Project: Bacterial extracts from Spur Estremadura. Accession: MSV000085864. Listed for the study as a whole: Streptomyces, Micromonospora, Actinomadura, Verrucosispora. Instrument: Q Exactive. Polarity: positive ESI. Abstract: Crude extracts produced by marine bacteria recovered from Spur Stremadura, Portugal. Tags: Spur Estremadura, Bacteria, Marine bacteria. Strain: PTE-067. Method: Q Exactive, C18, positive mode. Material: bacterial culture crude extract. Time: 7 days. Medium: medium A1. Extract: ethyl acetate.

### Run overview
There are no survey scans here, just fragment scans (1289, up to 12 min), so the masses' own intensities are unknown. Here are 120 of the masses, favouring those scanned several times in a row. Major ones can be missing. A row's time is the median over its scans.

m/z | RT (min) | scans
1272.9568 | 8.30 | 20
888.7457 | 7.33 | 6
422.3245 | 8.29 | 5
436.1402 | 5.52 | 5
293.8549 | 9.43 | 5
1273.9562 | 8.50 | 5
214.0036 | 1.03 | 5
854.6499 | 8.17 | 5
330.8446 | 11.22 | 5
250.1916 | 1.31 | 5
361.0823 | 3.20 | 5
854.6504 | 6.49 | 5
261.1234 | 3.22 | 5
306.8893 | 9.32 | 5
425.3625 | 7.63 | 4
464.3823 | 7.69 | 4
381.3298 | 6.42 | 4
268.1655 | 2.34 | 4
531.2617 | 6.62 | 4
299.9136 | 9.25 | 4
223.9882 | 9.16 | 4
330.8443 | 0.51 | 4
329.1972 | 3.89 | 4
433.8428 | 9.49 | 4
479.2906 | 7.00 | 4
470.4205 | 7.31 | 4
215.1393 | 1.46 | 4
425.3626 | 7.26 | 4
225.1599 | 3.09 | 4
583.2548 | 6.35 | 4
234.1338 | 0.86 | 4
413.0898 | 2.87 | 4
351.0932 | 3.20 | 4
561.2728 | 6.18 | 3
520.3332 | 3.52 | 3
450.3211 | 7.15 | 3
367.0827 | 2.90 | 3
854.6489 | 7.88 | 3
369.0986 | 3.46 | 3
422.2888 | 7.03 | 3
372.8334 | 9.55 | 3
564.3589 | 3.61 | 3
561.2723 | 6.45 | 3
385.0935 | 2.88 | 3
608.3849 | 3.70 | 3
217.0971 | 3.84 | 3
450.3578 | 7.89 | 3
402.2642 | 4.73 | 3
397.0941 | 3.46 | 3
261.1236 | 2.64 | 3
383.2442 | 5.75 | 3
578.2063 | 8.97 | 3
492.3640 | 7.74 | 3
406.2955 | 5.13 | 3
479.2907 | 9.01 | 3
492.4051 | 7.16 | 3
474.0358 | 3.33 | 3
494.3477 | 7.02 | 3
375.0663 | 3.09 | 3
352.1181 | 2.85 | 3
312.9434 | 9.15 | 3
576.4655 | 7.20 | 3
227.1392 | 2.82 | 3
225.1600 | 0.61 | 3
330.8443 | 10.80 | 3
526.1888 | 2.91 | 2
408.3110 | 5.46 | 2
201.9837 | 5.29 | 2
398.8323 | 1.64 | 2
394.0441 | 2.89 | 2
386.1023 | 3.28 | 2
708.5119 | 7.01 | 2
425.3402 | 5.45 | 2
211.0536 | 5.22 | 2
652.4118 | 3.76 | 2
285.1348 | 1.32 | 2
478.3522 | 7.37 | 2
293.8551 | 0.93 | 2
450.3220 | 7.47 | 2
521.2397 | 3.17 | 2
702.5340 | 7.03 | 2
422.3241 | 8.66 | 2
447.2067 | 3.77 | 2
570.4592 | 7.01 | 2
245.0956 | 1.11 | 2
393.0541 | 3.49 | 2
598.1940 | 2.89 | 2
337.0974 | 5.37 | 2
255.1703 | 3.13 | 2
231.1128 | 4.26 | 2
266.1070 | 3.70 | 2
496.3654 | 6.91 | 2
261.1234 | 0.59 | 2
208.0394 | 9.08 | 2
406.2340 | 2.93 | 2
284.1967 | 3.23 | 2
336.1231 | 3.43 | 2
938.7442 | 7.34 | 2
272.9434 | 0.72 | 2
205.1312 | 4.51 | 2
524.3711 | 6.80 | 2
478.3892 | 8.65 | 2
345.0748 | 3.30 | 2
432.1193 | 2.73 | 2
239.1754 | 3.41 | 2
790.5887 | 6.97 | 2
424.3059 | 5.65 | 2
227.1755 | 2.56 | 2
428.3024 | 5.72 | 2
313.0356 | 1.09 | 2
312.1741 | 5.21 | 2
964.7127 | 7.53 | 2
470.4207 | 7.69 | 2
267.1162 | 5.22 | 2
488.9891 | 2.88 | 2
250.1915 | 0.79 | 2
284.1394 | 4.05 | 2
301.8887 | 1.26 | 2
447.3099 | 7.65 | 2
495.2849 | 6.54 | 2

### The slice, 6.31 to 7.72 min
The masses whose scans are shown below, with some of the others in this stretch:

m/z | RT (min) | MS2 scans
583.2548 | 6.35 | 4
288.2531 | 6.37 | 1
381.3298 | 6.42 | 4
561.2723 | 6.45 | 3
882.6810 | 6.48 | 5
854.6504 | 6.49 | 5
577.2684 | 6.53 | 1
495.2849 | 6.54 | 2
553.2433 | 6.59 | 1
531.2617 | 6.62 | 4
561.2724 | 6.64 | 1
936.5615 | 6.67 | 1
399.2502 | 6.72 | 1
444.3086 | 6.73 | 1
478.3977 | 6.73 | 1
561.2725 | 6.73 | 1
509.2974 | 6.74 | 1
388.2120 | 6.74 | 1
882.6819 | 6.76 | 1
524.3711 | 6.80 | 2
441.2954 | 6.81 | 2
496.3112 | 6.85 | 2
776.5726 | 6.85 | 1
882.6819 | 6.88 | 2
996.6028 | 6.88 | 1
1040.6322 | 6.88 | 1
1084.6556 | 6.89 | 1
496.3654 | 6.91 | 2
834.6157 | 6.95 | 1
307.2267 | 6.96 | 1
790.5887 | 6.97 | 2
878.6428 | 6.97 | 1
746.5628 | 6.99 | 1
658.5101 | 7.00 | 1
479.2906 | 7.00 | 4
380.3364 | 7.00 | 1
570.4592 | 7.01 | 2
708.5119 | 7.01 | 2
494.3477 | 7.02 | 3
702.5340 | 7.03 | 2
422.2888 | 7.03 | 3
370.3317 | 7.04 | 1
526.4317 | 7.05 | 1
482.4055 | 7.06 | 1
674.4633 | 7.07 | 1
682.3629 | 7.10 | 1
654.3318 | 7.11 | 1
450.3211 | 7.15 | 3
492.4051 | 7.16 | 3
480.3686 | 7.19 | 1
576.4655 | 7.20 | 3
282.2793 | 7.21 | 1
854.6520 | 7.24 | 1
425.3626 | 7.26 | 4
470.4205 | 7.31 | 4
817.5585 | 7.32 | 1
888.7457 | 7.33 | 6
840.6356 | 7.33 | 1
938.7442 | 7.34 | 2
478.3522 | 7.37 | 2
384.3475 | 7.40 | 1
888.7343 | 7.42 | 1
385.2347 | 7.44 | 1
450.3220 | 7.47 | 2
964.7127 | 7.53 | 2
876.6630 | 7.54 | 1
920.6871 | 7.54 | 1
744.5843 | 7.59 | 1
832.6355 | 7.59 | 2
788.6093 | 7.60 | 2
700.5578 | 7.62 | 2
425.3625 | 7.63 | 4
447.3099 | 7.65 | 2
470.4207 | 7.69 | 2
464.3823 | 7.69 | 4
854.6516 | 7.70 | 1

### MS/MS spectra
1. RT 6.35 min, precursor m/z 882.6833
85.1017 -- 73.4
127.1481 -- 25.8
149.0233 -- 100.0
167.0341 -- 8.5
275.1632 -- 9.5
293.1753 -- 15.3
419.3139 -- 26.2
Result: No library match. Formula: undetermined. Low-mass fragments fit 127.1481 C9H19+, 85.1017 C6H13+.

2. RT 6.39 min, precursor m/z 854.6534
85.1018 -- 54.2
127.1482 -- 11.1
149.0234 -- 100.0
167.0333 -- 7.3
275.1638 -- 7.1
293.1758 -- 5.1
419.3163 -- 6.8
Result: [2M+NH4]+ of C26H42O4; a weak lead is Diisononyl phthalate, CC(C)CCCCCCOC(=O)c1ccccc1C(=O)OCCCCCCC(C)C or something close to it. Another ion of the same compound would help confirm this. Confidence 0.66.
Annotated peaks: 419.3163 C26H43O4+; 293.1758 C17H25O4+; 275.1638 C17H23O3+; 167.0333 C8H7O4+; 149.0234 C8H5O3+; 127.1482 C9H19+; 85.1018 C6H13+

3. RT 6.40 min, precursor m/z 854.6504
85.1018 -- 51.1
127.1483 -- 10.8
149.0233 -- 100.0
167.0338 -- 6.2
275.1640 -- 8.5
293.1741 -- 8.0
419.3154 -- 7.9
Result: [2M+NH4]+ of C26H42O4; a weak lead is Diisononyl phthalate, CC(C)CCCCCCOC(=O)c1ccccc1C(=O)OCCCCCCC(C)C or something close to it. Confidence 0.53. Likely class: Benzene and substituted derivatives. Another ion of the same compound would help confirm this.
Annotated peaks: 419.3154 C26H43O4+; 293.1741 C17H25O4+; 275.1640 C17H23O3+; 167.0338 C8H7O4+; 149.0233 C8H5O3+; 127.1483 C9H19+; 85.1018 C6H13+

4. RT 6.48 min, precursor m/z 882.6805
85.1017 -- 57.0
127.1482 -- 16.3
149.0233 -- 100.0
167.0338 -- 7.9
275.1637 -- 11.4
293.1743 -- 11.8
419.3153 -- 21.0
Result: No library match. Formula: undetermined. Low-mass fragments fit 127.1482 C9H19+, 85.1017 C6H13+.

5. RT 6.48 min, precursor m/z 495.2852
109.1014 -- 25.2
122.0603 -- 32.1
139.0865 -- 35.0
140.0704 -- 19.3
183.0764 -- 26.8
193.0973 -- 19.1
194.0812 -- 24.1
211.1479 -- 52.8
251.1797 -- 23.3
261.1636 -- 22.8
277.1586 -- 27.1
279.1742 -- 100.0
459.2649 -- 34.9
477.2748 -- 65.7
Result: C29H38N2O5, [M+H]+: C12OC1C1C(CC)C(C)CC1C1CC3=CCC(=O)c4c(O)[nH]c(c4O)CCCNC(=O)C=CCC3C12 or an isomer (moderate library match).
Annotated peaks: 477.2748 C29H37N2O4+ (loss of H2O); 459.2649 C29H35N2O3+ (loss of 2 H2O); 279.1742 C20H23O+; 261.1636 C20H21+; 251.1797 C19H23+; 211.1479 C16H19+; 194.0812 C10H12NO3+; 193.0973 C10H13N2O2+; 183.0764 C8H11N2O3+; 140.0704 C7H10NO2+; 139.0865 C7H11N2O+; 122.0603 C7H8NO+; 109.1014 C8H13+

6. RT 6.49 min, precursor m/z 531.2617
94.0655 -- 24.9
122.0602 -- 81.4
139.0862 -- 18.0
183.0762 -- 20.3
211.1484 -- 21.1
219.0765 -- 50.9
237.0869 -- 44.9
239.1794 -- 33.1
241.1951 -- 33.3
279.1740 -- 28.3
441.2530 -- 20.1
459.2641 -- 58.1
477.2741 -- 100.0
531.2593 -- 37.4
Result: Best ion formula, uncertain: C29H40ClN2O5+. Confidence 0.59. Likely class: Prenol lipids.
Annotated peaks: 531.2593 C29H40ClN2O5+ (precursor); 477.2741 C29H37N2O4+; 279.1740 C20H23O+; 241.1951 C18H25+; 239.1794 C18H23+; 237.0869 C11H13N2O4+; 219.0765 C11H11N2O3+; 211.1484 C16H19+; 183.0762 C8H11N2O3+; 139.0862 C7H11N2O+; 122.0602 C7H8NO+; 94.0655 C6H8N+
Candidates for C29H39ClN2O5 [M+H]+, with the chance of each: Capsimycin D, CCC1C(C)CC2C3CC4C=CC(O)=C5C(=O)NC(CCCNC(=O)C=CCC4C3C(O)C(Cl)C12)C5=O (0.37); Pactamide F, CCC1CC2CC3C4CC=CC(=O)NCCCC5NC(=O)C(=C(O)C=CC4CCC3C2C1(O)CCl)C5=O (0.14); other (0.49)

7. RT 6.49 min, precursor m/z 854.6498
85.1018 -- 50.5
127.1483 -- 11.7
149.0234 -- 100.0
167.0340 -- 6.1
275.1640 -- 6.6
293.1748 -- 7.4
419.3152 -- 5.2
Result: C52H88NO8+; most likely C26H42O4 as [2M+NH4]+. No structure assigned. Another ion of the same compound would help confirm this. Confidence 0.74.
Annotated peaks: 419.3152 C26H43O4+; 293.1748 C17H25O4+; 275.1640 C17H23O3+; 167.0340 C8H7O4+; 149.0234 C8H5O3+; 127.1483 C9H19+; 85.1018 C6H13+

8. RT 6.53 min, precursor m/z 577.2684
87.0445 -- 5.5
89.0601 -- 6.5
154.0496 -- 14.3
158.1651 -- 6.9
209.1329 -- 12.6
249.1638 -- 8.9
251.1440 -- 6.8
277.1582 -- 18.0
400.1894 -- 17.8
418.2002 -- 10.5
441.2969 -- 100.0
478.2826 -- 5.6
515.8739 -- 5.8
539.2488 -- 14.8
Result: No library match. Formula: undetermined. Low-mass fragments fit 158.1651 C8H20N3+, 89.0601 C4H9O2+, 87.0445 C4H7O2+.

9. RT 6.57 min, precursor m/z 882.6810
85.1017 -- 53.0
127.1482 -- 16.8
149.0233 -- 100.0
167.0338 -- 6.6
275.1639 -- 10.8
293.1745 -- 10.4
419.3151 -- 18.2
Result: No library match. Formula: undetermined. Low-mass fragments fit 127.1482 C9H19+, 85.1017 C6H13+.

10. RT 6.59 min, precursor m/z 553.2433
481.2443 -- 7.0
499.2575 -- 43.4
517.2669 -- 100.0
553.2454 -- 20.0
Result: C29H39ClN2NaO5+; most likely C29H39ClN2O5 as [M+Na]+. No structure assigned. Another ion of the same compound would help confirm this. Confidence 0.86.
Annotated peaks: 553.2454 C29H39ClN2NaO5+ (precursor); 517.2669 C29H38N2NaO5+ (loss of HCl)

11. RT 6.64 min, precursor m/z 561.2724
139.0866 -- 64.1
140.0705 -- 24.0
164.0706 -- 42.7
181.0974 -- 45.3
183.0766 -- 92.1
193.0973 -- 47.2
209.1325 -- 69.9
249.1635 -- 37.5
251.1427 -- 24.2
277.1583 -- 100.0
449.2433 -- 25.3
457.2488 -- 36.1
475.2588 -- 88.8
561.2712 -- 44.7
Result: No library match. Candidate ion formulas, none certain: C29H42N2O7P+ 0.10. Low-mass fragments fit 140.0705 C7H10NO2+, 139.0866 C7H11N2O+.

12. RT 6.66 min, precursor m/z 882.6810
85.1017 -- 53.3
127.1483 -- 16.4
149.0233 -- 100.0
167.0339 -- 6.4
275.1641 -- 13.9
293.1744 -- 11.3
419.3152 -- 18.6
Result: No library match. Formula: undetermined. Low-mass fragments fit 127.1483 C9H19+, 85.1017 C6H13+.

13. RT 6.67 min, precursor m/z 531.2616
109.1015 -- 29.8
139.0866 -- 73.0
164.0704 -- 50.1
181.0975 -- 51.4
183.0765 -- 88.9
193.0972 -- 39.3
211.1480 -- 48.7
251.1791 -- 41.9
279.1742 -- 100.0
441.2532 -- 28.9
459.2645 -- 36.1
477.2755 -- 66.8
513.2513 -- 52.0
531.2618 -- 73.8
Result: Elutes with scan 10, and the two masses fit one molecule, C29H39ClN2O5, as [M+Na]+ there and [M+H]+ here. The ion is then C29H40ClN2O5+.
Annotated peaks: 531.2618 C29H40ClN2O5+ (precursor); 513.2513 C29H38ClN2O4+ (loss of H2O); 477.2755 C29H37N2O4+; 459.2645 C29H35N2O3+; 279.1742 C20H23O+; 251.1791 C19H23+; 211.1480 C16H19+; 193.0972 C10H13N2O2+; 183.0765 C8H11N2O3+; 181.0975 C9H13N2O2+; 164.0704 C9H10NO2+; 139.0866 C7H11N2O+; 109.1015 C8H13+
Candidates for C29H39ClN2O5 [M+H]+, with the chance of each: capsimycin D, CCC1C(C)CC2C3CC4C=CC(=O)C5=C(O)C(CCCNC(=O)C=CCC4C3C(O)C(Cl)C12)NC5=O (0.25); pactamide F, CCC1CC2CC3C4CC=CC(=O)NCCCC5NC(=O)C(=C5O)C(=O)C=CC4CCC3C2C1(O)CCl (0.12); other (0.63)

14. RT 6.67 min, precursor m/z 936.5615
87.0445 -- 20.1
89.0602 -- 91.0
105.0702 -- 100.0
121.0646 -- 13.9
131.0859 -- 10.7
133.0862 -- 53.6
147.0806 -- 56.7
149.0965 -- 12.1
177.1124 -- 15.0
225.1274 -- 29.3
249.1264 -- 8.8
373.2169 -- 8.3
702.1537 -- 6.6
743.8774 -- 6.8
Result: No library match. Formula: undetermined. Low-mass fragments fit 149.0965 C10H13O+, 133.0862 C6H13O3+, 131.0859 C10H11+, 121.0646 C8H9O+, 105.0702 C8H9+, 89.0602 C4H9O2+, 87.0445 C4H7O2+. Often a marker: 133.0862 (polyethylene glycol unit), 89.0602 (polyethylene glycol unit); isomers are possible.

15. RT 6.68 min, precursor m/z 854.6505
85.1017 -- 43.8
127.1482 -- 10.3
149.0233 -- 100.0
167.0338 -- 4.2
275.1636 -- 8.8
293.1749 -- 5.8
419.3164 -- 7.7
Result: C52H88NO8+; most likely C26H42O4 as [2M+NH4]+. No structure assigned. Confidence 0.77. Likely class: Benzene and substituted derivatives. Another ion of the same compound would help confirm this.
Annotated peaks: 419.3164 C26H43O4+; 293.1749 C17H25O4+; 275.1636 C17H23O3+; 167.0338 C8H7O4+; 149.0233 C8H5O3+; 127.1482 C9H19+; 85.1017 C6H13+

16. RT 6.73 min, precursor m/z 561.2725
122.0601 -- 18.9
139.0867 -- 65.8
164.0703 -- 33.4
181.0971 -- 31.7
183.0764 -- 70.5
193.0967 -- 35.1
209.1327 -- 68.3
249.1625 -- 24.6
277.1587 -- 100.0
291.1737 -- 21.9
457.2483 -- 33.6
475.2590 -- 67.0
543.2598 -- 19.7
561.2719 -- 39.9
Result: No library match. Formula: undetermined. Low-mass fragments fit 139.0867 C7H11N2O+, 122.0601 C7H8NO+.

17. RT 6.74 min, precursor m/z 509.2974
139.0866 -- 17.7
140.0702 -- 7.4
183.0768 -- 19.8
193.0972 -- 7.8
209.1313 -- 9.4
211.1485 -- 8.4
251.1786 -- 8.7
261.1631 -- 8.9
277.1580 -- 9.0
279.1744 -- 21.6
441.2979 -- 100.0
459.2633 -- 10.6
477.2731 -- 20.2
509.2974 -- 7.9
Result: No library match. Candidate ion formulas, none certain: C25H41N4O7+ 0.10. Low-mass fragments fit 139.0866 C7H11N2O+.

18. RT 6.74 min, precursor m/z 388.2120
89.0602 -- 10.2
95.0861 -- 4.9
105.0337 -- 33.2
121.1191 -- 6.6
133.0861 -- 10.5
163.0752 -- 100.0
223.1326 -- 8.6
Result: Ion formula C22H30NO5+; adduct and structure open. Confidence 0.96.
Annotated peaks: 223.1326 C13H19O3+; 163.0752 C10H11O2+; 105.0337 C7H5O+; 95.0861 C7H11+

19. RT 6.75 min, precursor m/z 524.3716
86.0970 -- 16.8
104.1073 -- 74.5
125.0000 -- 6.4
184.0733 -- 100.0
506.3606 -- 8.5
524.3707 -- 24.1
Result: Fragments are those of a lysophosphatidylcholine. Mass fits LPC 18:0, C26H54NO7P, as [M+H]+.
Annotated peaks: 524.3707 C26H55NO7P+ (precursor); 506.3606 C26H53NO6P+ (loss of H2O); 184.0733 C5H15NO4P+; 125.0000 C2H6O4P+; 104.1073 C5H14NO+; 86.0970 C5H12N+

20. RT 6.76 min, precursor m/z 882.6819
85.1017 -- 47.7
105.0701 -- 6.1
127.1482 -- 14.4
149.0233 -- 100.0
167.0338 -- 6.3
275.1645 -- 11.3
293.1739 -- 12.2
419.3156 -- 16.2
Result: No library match. Formula: undetermined. Low-mass fragments fit 127.1482 C9H19+, 105.0701 C8H9+, 85.1017 C6H13+.

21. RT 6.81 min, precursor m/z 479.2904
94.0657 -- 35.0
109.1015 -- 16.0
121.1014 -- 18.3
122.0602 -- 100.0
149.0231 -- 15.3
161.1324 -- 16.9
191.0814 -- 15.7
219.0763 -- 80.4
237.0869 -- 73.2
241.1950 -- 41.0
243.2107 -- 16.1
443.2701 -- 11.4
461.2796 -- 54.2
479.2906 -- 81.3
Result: Ion formula C29H39N2O4+; adduct and structure open. Confidence 1.00.
Annotated peaks: 479.2906 C29H39N2O4+ (precursor); 461.2796 C29H37N2O3+ (loss of H2O); 443.2701 C29H35N2O2+ (loss of 2 H2O); 243.2107 C18H27+; 241.1950 C18H25+; 237.0869 C11H13N2O4+; 219.0763 C11H11N2O3+; 191.0814 C10H11N2O2+; 161.1324 C12H17+; 149.0231 C8H5O3+; 122.0602 C7H8NO+; 121.1014 C9H13+; 109.1015 C8H13+; 94.0657 C6H8N+

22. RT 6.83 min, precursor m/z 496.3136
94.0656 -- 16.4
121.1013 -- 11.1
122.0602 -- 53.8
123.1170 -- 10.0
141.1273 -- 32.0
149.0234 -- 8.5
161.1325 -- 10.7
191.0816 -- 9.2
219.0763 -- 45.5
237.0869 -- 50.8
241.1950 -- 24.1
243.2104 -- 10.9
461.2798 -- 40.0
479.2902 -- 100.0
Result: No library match. Candidate ion formulas, none certain: C27H43N3NaO4+ 0.31. Low-mass fragments fit 161.1325 C12H17+, 141.1273 C9H17O+, 123.1170 C9H15+, 122.0602 C7H8NO+, 121.1013 C9H13+, 94.0656 C6H8N+.

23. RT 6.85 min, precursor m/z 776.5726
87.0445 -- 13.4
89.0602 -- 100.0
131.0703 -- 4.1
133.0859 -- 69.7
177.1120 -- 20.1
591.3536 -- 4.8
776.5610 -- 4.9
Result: Best ion formula, uncertain: C38H82NO14+. Confidence 0.50. Likely class: Organooxygen compounds.
Annotated peaks: 177.1120 C8H17O4+; 133.0859 C6H13O3+; 131.0703 C6H11O3+; 89.0602 C4H9O2+; 87.0445 C4H7O2+
Candidates for C38H78O14 [M+NH4]+, with the chance of each: CCCCCCCCCCCCOCCOCCOCCOCCOCCOCCOCCOCCOCCOCCOCCOCCOCCO (0.42); other (0.58)

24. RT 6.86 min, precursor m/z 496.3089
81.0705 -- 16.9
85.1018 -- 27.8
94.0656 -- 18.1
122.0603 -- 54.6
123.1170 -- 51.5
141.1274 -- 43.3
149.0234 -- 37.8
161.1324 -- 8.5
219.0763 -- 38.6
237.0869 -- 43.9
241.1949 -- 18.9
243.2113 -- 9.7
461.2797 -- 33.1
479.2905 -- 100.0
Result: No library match. Formula: undetermined. Low-mass fragments fit 161.1324 C12H17+, 141.1274 C9H17O+, 123.1170 C9H15+, 122.0603 C7H8NO+, 94.0656 C6H8N+, 85.1018 C6H13+, 81.0705 C6H9+.

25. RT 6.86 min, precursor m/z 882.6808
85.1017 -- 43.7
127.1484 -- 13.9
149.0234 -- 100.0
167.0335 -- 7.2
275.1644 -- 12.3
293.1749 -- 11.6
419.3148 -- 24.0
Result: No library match. Formula: undetermined. Low-mass fragments fit 127.1484 C9H19+, 85.1017 C6H13+.

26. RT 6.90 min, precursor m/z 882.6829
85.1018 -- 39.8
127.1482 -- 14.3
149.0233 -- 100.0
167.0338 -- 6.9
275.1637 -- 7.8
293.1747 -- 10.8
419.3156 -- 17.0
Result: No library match. Formula: undetermined. Low-mass fragments fit 127.1482 C9H19+, 85.1018 C6H13+.

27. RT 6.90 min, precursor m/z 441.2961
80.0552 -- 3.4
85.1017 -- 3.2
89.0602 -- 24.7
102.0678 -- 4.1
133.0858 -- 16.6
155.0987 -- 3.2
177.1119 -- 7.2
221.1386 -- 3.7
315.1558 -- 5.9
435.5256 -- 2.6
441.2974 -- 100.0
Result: Best ion formula, uncertain: C26H42NaO4+. Another ion of the same compound would help confirm this. Confidence 0.69.
Annotated peaks: 441.2974 C26H42NaO4+ (precursor); 315.1558 C17H24NaO4+; 85.1017 C6H13+

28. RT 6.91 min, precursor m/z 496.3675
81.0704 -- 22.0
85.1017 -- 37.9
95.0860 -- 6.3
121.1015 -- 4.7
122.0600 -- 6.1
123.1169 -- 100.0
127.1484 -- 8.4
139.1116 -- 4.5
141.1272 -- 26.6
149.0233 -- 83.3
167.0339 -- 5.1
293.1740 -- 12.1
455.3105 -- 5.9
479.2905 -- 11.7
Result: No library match. Formula: undetermined. Low-mass fragments fit 127.1484 C9H19+, 123.1169 C9H15+, 122.0600 C7H8NO+, 95.0860 C7H11+, 85.1017 C6H13+, 81.0704 C6H9+.

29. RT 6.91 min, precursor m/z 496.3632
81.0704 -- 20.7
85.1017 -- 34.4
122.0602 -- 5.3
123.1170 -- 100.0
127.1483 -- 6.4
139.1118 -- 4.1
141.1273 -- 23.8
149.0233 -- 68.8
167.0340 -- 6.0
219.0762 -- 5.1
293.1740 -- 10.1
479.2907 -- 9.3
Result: Best ion formula, uncertain: C28H50NO6+. This scan alone may not settle the call. Confidence 0.69.
Annotated peaks: 293.1740 C17H25O4+; 167.0340 C8H7O4+; 149.0233 C8H5O3+; 141.1273 C9H17O+; 139.1118 C9H15O+; 127.1483 C9H19+; 123.1170 C9H15+; 85.1017 C6H13+; 81.0704 C6H9+

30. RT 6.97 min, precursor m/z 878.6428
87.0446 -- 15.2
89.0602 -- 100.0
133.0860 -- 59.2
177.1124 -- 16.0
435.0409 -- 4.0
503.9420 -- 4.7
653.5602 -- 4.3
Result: Best ion formula, uncertain: C43H92NO16+. Confidence 0.62.
Annotated peaks: 177.1124 C8H17O4+; 133.0860 C6H13O3+; 89.0602 C4H9O2+; 87.0446 C4H7O2+
Candidates for C43H88O16 [M+NH4]+, with the chance of each: CCCCCCCCCCCCCOCCOCCOCCOCCOCCOCCOCCOCCOCCOCCOCCOCCOCCOCCOCCO (0.34); other (0.66)

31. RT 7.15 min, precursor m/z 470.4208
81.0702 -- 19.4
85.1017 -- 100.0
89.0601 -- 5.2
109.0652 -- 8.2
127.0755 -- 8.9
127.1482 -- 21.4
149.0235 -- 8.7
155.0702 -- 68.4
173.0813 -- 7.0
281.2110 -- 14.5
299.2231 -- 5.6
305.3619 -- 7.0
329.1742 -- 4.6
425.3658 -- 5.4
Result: Ion formula C28H56NO4+; adduct and structure open. Confidence 1.00.
Annotated peaks: 299.2231 C17H31O4+; 173.0813 C8H13O4+; 155.0702 C8H11O3+; 127.1482 C9H19+; 127.0755 C7H11O2+; 109.0652 C7H9O+; 85.1017 C6H13+; 81.0702 C6H9+

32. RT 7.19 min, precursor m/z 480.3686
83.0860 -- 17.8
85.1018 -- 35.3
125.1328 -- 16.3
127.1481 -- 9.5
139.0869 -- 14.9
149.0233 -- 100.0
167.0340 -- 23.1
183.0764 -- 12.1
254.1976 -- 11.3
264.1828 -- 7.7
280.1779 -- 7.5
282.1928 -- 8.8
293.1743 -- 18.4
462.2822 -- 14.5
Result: C28H50NO5+; most likely C28H46O5 as [M+NH4]+. No structure assigned. Confidence 0.90.
Annotated peaks: 293.1743 C17H25O4+; 167.0340 C8H7O4+; 149.0233 C8H5O3+; 127.1481 C9H19+; 125.1328 C9H17+; 85.1018 C6H13+; 83.0860 C6H11+

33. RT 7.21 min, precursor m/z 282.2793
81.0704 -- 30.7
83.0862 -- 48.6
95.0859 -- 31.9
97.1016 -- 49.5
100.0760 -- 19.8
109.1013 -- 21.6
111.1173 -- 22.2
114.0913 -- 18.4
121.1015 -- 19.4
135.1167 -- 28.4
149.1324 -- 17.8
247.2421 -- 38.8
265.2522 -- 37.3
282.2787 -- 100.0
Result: Lipid FA 18:1 amide (C18H35NO, [M+H]+), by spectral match.
Annotated peaks: 282.2787 C18H36NO+ (precursor); 265.2522 C18H33O+ (loss of NH3); 247.2421 C18H31+ (loss of H2O + NH3); 149.1324 C11H17+; 135.1167 C10H15+; 121.1015 C9H13+; 114.0913 C6H12NO+; 111.1173 C8H15+; 109.1013 C8H13+; 100.0760 C5H10NO+; 97.1016 C7H13+; 95.0859 C7H11+; 83.0862 C6H11+; 81.0704 C6H9+

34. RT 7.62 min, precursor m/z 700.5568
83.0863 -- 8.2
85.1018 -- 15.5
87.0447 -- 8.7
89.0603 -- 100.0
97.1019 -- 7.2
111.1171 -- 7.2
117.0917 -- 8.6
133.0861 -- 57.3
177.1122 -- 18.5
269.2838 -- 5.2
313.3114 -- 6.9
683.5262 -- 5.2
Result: C36H78NO11+; most likely C36H74O11 as [M+NH4]+. No structure assigned. Confidence 0.96. Likely class: Organooxygen compounds.
Annotated peaks: 313.3114 C20H41O2+; 269.2838 C18H37O+; 177.1122 C8H17O4+; 133.0861 C6H13O3+; 117.0917 C6H13O2+; 111.1171 C8H15+; 97.1019 C7H13+; 89.0603 C4H9O2+; 87.0447 C4H7O2+; 85.1018 C6H13+; 83.0863 C6H11+
Candidates for C36H74O11 [M+NH4]+, with the chance of each: CCCCCCCCCCCCCCCCOCCOCCOCCOCCOCCOCCOCCOCCOCCOCCO (0.50); other (0.50)

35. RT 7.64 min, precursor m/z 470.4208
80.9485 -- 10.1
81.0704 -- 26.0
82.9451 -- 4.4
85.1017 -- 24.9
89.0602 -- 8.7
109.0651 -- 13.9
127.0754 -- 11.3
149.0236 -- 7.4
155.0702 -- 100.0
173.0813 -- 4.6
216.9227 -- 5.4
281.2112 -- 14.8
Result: Ion formula C28H56NO4+; adduct and structure open. Confidence 1.00. Likely class: Fatty Acyls.
Annotated peaks: 173.0813 C8H13O4+; 155.0702 C8H11O3+; 127.0754 C7H11O2+; 109.0651 C7H9O+; 85.1017 C6H13+; 81.0704 C6H9+

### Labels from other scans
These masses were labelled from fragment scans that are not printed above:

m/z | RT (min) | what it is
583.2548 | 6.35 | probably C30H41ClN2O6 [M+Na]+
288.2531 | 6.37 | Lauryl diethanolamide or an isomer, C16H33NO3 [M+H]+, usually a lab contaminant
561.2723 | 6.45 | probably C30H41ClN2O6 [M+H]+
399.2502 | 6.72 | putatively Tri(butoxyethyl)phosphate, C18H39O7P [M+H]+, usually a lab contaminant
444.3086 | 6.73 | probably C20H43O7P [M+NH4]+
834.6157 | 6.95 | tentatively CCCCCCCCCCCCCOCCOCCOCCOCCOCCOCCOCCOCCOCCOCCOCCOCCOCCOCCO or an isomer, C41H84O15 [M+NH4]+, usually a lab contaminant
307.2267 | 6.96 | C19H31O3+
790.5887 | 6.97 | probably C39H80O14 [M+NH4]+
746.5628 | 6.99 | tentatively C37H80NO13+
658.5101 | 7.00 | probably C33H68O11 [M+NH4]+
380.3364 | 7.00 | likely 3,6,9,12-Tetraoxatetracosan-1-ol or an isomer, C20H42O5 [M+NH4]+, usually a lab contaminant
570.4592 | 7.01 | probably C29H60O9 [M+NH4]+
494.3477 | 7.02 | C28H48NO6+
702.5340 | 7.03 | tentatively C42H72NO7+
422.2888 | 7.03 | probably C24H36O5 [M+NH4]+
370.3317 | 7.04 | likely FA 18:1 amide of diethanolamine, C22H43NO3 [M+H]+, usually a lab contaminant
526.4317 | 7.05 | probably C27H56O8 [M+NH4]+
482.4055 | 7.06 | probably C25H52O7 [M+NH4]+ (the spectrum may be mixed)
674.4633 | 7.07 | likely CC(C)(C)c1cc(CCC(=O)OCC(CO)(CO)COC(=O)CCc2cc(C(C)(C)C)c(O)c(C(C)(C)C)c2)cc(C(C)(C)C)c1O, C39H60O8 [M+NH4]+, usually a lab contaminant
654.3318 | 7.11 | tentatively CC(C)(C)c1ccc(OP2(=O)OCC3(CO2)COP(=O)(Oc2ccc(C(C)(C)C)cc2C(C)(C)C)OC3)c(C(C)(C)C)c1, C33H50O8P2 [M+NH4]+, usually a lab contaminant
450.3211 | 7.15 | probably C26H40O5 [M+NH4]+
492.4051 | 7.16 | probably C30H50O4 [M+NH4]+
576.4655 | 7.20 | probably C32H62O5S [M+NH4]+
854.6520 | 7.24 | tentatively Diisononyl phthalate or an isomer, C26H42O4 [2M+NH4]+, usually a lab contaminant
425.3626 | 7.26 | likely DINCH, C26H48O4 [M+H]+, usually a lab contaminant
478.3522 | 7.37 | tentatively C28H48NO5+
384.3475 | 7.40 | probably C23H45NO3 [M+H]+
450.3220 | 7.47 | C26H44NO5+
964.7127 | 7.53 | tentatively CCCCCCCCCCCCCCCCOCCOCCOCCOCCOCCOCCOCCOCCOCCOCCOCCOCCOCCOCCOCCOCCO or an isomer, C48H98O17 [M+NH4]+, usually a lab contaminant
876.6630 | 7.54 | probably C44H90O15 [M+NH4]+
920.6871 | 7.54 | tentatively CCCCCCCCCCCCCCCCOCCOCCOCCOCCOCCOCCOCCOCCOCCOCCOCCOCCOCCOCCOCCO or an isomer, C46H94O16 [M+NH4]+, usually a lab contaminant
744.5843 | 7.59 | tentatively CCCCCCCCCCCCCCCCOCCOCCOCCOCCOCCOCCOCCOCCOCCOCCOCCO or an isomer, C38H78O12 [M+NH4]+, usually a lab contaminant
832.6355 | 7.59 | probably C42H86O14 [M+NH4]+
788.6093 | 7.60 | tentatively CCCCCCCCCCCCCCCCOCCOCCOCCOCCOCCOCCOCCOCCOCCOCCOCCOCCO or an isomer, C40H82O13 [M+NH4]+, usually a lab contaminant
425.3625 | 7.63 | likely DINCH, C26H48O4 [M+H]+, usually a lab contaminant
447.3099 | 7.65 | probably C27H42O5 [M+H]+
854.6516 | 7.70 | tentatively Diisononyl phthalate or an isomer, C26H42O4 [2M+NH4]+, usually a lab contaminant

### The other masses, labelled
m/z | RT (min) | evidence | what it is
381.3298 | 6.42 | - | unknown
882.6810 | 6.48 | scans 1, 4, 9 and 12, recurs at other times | unknown (perhaps background, or a peak's tail)
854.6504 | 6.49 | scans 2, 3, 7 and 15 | tentatively Diisononyl phthalate or an isomer, C26H42O4 [2M+NH4]+, usually a lab contaminant
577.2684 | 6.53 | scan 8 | unknown
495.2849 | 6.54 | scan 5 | tentatively CCC1C(C)CC2C3CC4=CCC(=O)c5c(O)[nH]c(c5O)CCCNC(=O)C=CCC4C3C3OC3C12 or an isomer, C29H38N2O5 [M+H]+
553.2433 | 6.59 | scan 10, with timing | probably [M+Na]+ of the molecule that gives 531.2617 (C29H39ClN2O5)
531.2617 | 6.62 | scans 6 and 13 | probably C29H39ClN2O5 [M+H]+
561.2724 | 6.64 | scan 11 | unknown
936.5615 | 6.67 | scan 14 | unknown
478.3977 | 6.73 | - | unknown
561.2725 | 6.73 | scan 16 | unknown
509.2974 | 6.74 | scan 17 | unknown
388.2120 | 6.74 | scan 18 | C22H30NO5+
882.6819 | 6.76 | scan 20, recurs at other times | unknown (perhaps background, or a peak's tail)
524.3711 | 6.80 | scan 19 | LPC 18:0, C26H54NO7P [M+H]+
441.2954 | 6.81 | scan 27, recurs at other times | tentatively C26H42NaO4+ (perhaps background, or a peak's tail)
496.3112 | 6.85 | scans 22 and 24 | unknown
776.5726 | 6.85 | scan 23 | tentatively C38H82NO14+
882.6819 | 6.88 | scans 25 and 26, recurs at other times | unknown (perhaps background, or a peak's tail)
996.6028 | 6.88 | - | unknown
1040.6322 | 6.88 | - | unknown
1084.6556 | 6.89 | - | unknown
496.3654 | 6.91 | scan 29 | tentatively C28H50NO6+
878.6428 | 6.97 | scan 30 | tentatively C43H92NO16+
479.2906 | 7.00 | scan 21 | C29H39N2O4+
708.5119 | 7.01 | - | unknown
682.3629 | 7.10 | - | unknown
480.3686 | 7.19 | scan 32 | probably C28H46O5 [M+NH4]+
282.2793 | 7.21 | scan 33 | putatively FA 18:1 amide, C18H35NO [M+H]+, usually a lab contaminant
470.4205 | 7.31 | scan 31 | C28H56NO4+
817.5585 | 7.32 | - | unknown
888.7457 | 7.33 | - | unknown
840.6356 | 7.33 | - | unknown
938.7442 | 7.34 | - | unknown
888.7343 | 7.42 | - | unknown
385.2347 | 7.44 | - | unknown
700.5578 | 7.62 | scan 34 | probably C36H74O11 [M+NH4]+
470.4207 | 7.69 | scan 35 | C28H56NO4+
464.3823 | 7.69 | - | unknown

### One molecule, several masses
- At 6.62 min, 2 masses probably come from one molecule, C29H39ClN2O5: 531.2617 [M+H]+ and 553.2433 [M+Na]+.